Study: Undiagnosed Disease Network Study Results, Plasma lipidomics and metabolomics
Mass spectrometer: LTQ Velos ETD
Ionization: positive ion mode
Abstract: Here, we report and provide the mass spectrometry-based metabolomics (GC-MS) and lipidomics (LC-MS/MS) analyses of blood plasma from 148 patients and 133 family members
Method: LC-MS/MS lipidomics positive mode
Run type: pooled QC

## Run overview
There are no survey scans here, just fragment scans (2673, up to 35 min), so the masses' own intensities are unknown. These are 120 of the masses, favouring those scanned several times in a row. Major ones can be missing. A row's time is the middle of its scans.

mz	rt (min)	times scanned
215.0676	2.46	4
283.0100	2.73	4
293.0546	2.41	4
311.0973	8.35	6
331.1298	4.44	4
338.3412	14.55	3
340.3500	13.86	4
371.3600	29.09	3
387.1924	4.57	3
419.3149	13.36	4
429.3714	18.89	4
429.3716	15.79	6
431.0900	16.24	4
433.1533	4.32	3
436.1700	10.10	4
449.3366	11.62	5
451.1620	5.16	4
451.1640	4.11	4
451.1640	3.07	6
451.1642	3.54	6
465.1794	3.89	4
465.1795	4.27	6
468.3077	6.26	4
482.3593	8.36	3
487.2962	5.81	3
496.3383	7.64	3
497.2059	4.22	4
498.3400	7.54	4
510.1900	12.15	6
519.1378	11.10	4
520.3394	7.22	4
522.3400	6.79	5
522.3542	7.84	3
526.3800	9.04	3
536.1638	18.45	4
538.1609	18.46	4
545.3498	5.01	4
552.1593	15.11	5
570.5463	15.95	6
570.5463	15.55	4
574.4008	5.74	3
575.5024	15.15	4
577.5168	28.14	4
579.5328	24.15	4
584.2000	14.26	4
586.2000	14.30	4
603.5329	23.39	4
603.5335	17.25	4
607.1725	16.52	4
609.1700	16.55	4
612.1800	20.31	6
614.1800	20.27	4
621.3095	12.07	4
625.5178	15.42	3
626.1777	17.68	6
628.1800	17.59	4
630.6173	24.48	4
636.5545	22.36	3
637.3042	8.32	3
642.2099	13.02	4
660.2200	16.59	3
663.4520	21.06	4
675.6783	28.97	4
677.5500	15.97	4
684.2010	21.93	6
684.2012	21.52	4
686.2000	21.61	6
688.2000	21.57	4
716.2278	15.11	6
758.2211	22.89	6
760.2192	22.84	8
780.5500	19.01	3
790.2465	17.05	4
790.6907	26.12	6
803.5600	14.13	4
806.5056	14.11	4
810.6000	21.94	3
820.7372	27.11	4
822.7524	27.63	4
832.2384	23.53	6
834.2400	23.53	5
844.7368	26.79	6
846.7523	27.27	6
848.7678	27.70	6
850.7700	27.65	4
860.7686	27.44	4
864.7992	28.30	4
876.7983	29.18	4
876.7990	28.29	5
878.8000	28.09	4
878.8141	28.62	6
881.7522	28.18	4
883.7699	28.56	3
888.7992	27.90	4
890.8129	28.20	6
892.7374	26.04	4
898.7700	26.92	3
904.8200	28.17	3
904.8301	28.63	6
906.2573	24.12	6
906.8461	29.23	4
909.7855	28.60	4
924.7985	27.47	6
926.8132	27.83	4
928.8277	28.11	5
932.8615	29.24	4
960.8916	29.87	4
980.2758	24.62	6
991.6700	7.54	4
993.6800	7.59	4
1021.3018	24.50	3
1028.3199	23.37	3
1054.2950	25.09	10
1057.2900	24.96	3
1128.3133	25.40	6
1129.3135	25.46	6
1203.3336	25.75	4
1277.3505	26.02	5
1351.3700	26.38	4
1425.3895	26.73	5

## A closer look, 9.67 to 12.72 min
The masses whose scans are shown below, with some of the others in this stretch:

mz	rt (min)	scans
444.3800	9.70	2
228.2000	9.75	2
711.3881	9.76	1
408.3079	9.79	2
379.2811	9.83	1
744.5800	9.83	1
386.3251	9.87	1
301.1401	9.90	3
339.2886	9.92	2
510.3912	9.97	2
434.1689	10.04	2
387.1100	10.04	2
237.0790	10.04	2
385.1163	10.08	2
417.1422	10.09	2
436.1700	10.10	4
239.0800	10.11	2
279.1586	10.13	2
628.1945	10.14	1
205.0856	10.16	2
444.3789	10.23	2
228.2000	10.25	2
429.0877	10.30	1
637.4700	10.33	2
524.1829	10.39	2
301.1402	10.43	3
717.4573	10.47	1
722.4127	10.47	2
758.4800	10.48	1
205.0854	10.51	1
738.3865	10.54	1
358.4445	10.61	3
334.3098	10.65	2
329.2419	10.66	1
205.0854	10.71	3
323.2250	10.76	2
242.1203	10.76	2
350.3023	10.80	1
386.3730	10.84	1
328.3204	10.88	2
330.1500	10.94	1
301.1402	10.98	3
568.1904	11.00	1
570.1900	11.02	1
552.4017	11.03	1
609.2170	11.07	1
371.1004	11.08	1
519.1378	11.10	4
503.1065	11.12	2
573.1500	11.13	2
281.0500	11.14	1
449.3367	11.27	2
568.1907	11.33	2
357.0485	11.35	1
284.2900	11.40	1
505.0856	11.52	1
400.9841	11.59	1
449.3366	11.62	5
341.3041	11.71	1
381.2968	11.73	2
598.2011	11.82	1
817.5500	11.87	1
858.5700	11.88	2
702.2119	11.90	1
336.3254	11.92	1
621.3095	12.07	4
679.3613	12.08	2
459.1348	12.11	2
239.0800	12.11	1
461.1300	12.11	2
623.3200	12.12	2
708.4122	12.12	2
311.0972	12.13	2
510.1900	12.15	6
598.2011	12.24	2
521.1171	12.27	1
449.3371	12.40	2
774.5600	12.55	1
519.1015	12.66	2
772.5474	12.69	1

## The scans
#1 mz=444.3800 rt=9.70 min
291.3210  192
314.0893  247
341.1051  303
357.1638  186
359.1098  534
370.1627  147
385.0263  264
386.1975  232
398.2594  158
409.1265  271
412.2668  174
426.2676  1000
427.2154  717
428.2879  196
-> Reads as siloxane background ion. This scan alone may not settle the call.

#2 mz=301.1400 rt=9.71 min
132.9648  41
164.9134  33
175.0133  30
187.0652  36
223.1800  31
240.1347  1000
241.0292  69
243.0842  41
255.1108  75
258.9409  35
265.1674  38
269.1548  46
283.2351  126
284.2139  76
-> Best ion formula, uncertain: C16H22NaO4+.
Peaks:
- 240.1347 C13H20O4+•
Chance of each structure for C16H22O4 [M+Na]+:
- Dibutyl phthalate, CCCCOC(=O)c1ccccc1C(=O)OCCCC 0.28
- MEHP, CCCCC(CC)COC(=O)c1ccccc1C(=O)O 0.06
- Diisobutyl phthalate, CC(C)COC(=O)c1ccccc1C(=O)OCC(C)C 0.04
- something else 0.62

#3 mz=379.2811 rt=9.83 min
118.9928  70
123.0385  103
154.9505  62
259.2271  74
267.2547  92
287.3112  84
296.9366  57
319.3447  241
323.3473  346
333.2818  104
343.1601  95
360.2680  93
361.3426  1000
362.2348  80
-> Best ion formula, uncertain: C21H40NaO4+. This ion alone may not settle the call. Some main peaks are unassigned, so the spectrum may be mixed.

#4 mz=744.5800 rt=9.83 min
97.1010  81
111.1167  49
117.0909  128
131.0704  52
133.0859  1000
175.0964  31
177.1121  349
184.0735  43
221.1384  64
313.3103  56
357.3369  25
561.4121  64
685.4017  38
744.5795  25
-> Tentatively CCCCCCCCCCCCCCCCOCCOCCOCCOCCOCCOCCOCCOCCOCCOCCOCCO or a related isomer (C38H78O12, [M+NH4]+). Likely class: Organooxygen compounds.
Peaks:
- 97.1010 C7H13+
- 111.1167 C8H15+
- 117.0909 C6H13O2+
- 131.0704 C6H11O3+
- 133.0859 C6H13O3+
- 177.1121 C8H17O4+
- 221.1384 C10H21O5+
- 313.3103 C20H41O2+
- 744.5795 precursor

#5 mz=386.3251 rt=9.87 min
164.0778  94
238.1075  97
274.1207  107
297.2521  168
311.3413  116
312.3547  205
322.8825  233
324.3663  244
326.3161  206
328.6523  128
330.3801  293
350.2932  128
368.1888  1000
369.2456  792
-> Best ion formula, uncertain: C22H44NO4+. Some main peaks are unassigned, so the spectrum may be mixed.

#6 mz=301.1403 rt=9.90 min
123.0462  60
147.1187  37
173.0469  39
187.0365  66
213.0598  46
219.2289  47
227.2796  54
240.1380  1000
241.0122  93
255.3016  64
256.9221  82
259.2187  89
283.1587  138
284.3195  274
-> The ion is C16H22NaO4+. This ion alone may not settle the call. Some main peaks are unassigned, so the spectrum may be mixed.

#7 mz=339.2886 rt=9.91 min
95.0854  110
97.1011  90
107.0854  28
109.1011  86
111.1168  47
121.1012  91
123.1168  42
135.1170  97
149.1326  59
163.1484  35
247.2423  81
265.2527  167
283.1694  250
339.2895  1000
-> The ion is C21H39O3+. Likely class: Glycerolipids.
Peaks:
- 95.0854 C7H11+
- 97.1011 C7H13+
- 107.0854 C8H11+
- 109.1011 C8H13+
- 111.1168 C8H15+
- 121.1012 C9H13+
- 123.1168 C9H15+
- 135.1170 C10H15+
- 149.1326 C11H17+
- 163.1484 C12H19+
- 247.2423 C18H31+
- 265.2527 C18H33O+
- 339.2895 precursor

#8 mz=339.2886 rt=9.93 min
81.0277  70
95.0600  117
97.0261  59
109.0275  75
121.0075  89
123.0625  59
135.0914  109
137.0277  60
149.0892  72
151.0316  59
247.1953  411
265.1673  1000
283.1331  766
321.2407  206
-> The ion is C21H39O3+. This scan alone may not settle the call. Some main peaks are unassigned, so the spectrum may be mixed.

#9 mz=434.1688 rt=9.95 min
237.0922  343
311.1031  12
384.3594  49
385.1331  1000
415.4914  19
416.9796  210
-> Best ion formula, uncertain: C22H26F2N3O2S+. This scan alone may not settle the call.

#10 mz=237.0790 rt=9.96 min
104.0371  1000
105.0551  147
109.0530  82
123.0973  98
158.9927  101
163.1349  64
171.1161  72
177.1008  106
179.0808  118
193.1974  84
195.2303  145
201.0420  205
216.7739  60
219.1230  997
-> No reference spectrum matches. No formula scored well. Low-mass fragments fit 105.0551 C4H9O3+.

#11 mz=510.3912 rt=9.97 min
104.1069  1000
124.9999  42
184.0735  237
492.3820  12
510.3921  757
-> Likely the lipid LPC O-18:0 (C26H56NO6P, [M+H]+).
Peaks:
- 104.1069 C5H14NO+
- 124.9999 C2H6O4P+
- 184.0735 C5H15NO4P+
- 510.3921 precursor

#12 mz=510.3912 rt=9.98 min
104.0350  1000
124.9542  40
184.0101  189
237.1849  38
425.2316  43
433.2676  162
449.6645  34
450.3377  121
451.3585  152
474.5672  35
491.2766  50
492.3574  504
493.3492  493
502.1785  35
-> Best ion formula, uncertain: C26H57NO6P+.
Peaks:
- 104.0350 C3H6NO3+

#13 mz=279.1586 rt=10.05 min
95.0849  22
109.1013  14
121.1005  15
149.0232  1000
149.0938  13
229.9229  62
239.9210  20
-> Likely formula C16H22O4 ([M+H]+, ion C16H23O4+). Likely class: Benzene and substituted derivatives.
Peaks:
- 149.0232 C8H5O3+

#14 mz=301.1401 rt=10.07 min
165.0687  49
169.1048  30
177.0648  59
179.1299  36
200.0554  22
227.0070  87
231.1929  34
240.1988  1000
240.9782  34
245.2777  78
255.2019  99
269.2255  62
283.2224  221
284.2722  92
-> Best ion formula, uncertain: C16H22NaO4+. This scan alone may not settle the call. Some main peaks are unassigned, so the spectrum may be mixed.

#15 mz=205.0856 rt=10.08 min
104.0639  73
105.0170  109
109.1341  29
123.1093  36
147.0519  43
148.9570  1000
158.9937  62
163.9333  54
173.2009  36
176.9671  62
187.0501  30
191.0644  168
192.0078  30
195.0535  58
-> Best ion formula, uncertain: C12H13O3+. This scan alone may not settle the call. Some main peaks are unassigned, so the spectrum may be mixed.

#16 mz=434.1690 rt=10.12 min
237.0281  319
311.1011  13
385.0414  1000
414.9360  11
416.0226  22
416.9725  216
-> Best ion formula, uncertain: C22H26F2N3O2S+. This scan alone may not settle the call. Some main peaks are unassigned, so the spectrum may be mixed.

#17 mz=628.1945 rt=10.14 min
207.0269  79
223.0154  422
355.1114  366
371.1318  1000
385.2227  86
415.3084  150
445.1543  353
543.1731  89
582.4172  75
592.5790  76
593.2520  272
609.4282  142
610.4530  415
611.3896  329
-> Reads as siloxane background ion. This scan alone may not settle the call.

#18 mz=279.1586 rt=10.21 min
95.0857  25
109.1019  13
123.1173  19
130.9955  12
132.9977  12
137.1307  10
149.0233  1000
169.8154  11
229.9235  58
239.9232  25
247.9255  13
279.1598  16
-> Likely formula C16H22O4 ([M+H]+, ion C16H23O4+). Likely class: Benzene and substituted derivatives.
Peaks:
- 149.0233 C8H5O3+
- 279.1598 precursor

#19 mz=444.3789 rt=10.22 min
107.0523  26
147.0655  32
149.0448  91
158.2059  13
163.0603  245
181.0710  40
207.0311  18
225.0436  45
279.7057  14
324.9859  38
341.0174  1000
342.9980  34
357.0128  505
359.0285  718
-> Reads as siloxane background ion.

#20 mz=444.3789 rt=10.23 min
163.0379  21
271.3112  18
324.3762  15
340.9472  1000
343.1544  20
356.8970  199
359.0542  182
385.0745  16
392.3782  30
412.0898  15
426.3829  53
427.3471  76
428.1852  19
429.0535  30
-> Reads as siloxane background ion. This scan alone may not settle the call.

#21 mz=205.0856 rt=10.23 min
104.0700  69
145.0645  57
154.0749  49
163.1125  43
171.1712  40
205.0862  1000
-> Best ion formula, uncertain: C12H13O3+. This scan alone may not settle the call.

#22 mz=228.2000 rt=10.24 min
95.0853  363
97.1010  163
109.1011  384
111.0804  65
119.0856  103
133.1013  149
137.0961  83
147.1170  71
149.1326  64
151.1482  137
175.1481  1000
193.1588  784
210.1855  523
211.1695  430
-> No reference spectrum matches. No formula scored well.

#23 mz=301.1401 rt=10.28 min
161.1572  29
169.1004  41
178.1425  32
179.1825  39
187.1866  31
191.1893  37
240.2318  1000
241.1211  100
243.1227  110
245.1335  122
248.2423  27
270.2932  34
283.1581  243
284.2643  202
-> Best ion formula, uncertain: C16H22NaO4+. This scan alone may not settle the call. Some main peaks are unassigned, so the spectrum may be mixed.

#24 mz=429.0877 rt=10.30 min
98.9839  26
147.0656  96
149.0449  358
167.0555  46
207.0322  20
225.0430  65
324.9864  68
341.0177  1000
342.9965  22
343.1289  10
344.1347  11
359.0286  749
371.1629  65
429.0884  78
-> Reads as siloxane background ion.

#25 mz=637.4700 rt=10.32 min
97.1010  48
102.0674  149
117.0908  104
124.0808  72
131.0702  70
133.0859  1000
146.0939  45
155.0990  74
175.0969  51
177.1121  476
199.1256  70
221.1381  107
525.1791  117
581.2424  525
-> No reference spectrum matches. No formula scored well. Low-mass fragments fit 133.0859 C6H13O3+, 131.0702 C6H11O3+, 117.0908 C6H13O2+. Commonly read as 133.0859 (polyethylene glycol unit), though other structures fit.

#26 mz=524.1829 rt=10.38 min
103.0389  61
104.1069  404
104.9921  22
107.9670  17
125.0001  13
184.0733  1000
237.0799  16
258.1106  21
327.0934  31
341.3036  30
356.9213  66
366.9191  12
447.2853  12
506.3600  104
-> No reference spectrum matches. No formula scored well. Low-mass fragments fit 104.1069 C5H14NO+, 103.0389 C4H7O3+. Commonly read as 104.1069 (choline), though other structures fit.

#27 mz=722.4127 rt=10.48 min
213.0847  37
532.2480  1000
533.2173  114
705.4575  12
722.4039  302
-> Best ion formula, uncertain: C42H57N3NaO6+. This scan alone may not settle the call.

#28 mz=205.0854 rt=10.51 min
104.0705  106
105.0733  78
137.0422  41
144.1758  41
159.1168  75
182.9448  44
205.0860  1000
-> Best ion formula, uncertain: C12H13O3+. This scan alone may not settle the call.

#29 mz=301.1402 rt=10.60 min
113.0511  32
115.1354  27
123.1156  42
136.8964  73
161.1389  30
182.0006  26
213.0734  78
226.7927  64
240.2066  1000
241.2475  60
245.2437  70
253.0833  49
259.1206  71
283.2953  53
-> Best ion formula, uncertain: C16H22NaO4+. This scan alone may not settle the call.

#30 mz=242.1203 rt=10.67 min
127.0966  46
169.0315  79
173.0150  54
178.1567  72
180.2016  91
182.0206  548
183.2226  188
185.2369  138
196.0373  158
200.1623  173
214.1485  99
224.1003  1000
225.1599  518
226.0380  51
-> Best ion formula, uncertain: C12H20NO2S+. This scan alone may not settle the call. Some main peaks are unassigned, so the spectrum may be mixed.

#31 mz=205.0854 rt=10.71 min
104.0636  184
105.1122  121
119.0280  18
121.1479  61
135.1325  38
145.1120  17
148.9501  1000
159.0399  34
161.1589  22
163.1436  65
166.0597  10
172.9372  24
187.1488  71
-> Best ion formula, uncertain: C12H13O3+. This scan alone may not settle the call. Some main peaks are unassigned, so the spectrum may be mixed.

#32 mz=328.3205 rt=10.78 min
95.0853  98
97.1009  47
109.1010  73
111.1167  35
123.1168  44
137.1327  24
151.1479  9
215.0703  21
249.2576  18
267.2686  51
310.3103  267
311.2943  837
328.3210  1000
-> [M+H]+ of C20H41NO2; probably NAE 18:0, CCCCCCCCCCCCCCCCCC(=O)NCCO or a near isomer. Likely class: Organonitrogen compounds.
Peaks:
- 95.0853 C7H11+
- 97.1009 C7H13+
- 109.1010 C8H13+
- 111.1167 C8H15+
- 123.1168 C9H15+
- 267.2686 C18H35O+
- 310.3103 C20H40NO+
- 311.2943 C20H39O2+
- 328.3210 precursor

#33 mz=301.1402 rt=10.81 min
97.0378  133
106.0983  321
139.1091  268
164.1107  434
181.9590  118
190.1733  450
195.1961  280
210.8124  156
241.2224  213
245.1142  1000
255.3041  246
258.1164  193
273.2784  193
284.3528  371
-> Best ion formula, uncertain: C16H22NaO4+.

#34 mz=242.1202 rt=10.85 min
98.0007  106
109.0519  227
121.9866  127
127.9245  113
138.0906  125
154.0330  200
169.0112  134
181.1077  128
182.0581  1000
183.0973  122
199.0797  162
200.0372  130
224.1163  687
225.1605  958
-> Best ion formula, uncertain: C12H20NO2S+. This scan alone may not settle the call. Some main peaks are unassigned, so the spectrum may be mixed.

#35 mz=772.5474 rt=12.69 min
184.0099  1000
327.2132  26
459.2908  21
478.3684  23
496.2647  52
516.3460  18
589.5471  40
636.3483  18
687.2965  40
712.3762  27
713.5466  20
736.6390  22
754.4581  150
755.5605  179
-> Best ion formula, uncertain: C42H79NO9P+. This ion alone may not settle the call.

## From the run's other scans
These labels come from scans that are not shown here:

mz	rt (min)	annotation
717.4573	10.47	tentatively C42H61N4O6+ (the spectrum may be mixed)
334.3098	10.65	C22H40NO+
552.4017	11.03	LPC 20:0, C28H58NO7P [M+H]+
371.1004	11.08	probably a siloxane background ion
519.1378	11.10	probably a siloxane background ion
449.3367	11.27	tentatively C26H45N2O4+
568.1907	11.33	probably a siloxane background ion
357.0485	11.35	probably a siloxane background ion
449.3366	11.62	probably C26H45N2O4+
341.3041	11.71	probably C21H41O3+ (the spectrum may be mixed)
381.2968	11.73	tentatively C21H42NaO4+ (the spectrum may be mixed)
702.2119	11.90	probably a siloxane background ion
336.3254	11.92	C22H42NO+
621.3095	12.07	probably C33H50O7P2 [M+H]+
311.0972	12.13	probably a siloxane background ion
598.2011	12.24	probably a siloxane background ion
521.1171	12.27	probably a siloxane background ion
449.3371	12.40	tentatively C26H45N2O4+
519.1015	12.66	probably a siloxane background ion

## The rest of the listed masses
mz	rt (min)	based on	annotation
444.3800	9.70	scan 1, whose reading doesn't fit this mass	unlabelled
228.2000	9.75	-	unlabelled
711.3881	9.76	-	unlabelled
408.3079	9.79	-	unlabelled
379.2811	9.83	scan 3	tentatively C21H40NaO4+ (the spectrum may be mixed)
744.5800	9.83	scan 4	tentatively CCCCCCCCCCCCCCCCOCCOCCOCCOCCOCCOCCOCCOCCOCCOCCOCCO or an isomer, C38H78O12 [M+NH4]+, usually a lab contaminant
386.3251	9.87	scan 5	tentatively C22H44NO4+ (the spectrum may be mixed)
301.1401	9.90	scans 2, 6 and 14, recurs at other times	tentatively C16H22NaO4+ (perhaps background, or a peak's tail)
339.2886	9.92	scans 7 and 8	C21H39O3+
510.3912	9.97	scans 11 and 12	likely LPC O-18:0, C26H56NO6P [M+H]+
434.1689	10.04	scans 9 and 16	tentatively C22H26F2N3O2S+
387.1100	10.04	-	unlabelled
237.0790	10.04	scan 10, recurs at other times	unlabelled (perhaps background, or a peak's tail)
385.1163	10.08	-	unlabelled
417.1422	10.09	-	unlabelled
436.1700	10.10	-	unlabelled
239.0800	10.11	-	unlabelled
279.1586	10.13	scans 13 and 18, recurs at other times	probably C16H22O4 [M+H]+ (perhaps background, or a peak's tail)
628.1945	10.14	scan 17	probably a siloxane background ion
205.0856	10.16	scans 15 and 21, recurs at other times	tentatively C12H13O3+ (the spectrum may be mixed) (perhaps background, or a peak's tail)
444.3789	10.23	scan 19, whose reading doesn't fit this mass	unlabelled
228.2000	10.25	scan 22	unlabelled
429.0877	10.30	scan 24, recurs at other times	probably a siloxane background ion (perhaps background, or a peak's tail)
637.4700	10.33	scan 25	unlabelled
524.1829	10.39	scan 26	unlabelled
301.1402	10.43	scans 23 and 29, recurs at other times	tentatively C16H22NaO4+ (the spectrum may be mixed) (perhaps background, or a peak's tail)
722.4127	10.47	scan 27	tentatively C42H57N3NaO6+
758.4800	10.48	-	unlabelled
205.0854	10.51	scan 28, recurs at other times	tentatively C12H13O3+ (perhaps background, or a peak's tail)
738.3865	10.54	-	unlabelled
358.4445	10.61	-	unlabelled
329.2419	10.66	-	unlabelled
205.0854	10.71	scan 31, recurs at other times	tentatively C12H13O3+ (the spectrum may be mixed) (perhaps background, or a peak's tail)
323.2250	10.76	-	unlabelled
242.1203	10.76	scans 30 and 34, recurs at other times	tentatively C12H20NO2S+ (the spectrum may be mixed) (perhaps background, or a peak's tail)
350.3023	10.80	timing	probably [M+Na]+ of the molecule that gives 328.3204 (likely NAE 18:0 or an isomer)
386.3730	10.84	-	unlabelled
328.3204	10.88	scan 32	likely NAE 18:0 or an isomer, C20H41NO2 [M+H]+
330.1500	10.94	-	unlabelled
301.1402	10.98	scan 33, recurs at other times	tentatively C16H22NaO4+ (perhaps background, or a peak's tail)
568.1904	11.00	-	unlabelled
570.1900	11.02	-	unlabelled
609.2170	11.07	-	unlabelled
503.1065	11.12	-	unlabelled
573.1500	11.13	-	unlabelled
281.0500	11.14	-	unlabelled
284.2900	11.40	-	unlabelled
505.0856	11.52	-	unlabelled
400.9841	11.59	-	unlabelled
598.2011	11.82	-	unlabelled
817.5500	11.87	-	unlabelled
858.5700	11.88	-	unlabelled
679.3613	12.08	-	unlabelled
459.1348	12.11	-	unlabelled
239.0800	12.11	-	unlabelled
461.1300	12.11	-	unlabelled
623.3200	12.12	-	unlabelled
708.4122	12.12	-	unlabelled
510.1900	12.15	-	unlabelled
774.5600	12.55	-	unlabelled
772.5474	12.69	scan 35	tentatively C42H79NO9P+

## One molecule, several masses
- At 10.88 min, 2 masses probably come from one molecule, likely NAE 18:0 or an isomer (C20H41NO2): 328.3204 [M+H]+ and 350.3023 [M+Na]+.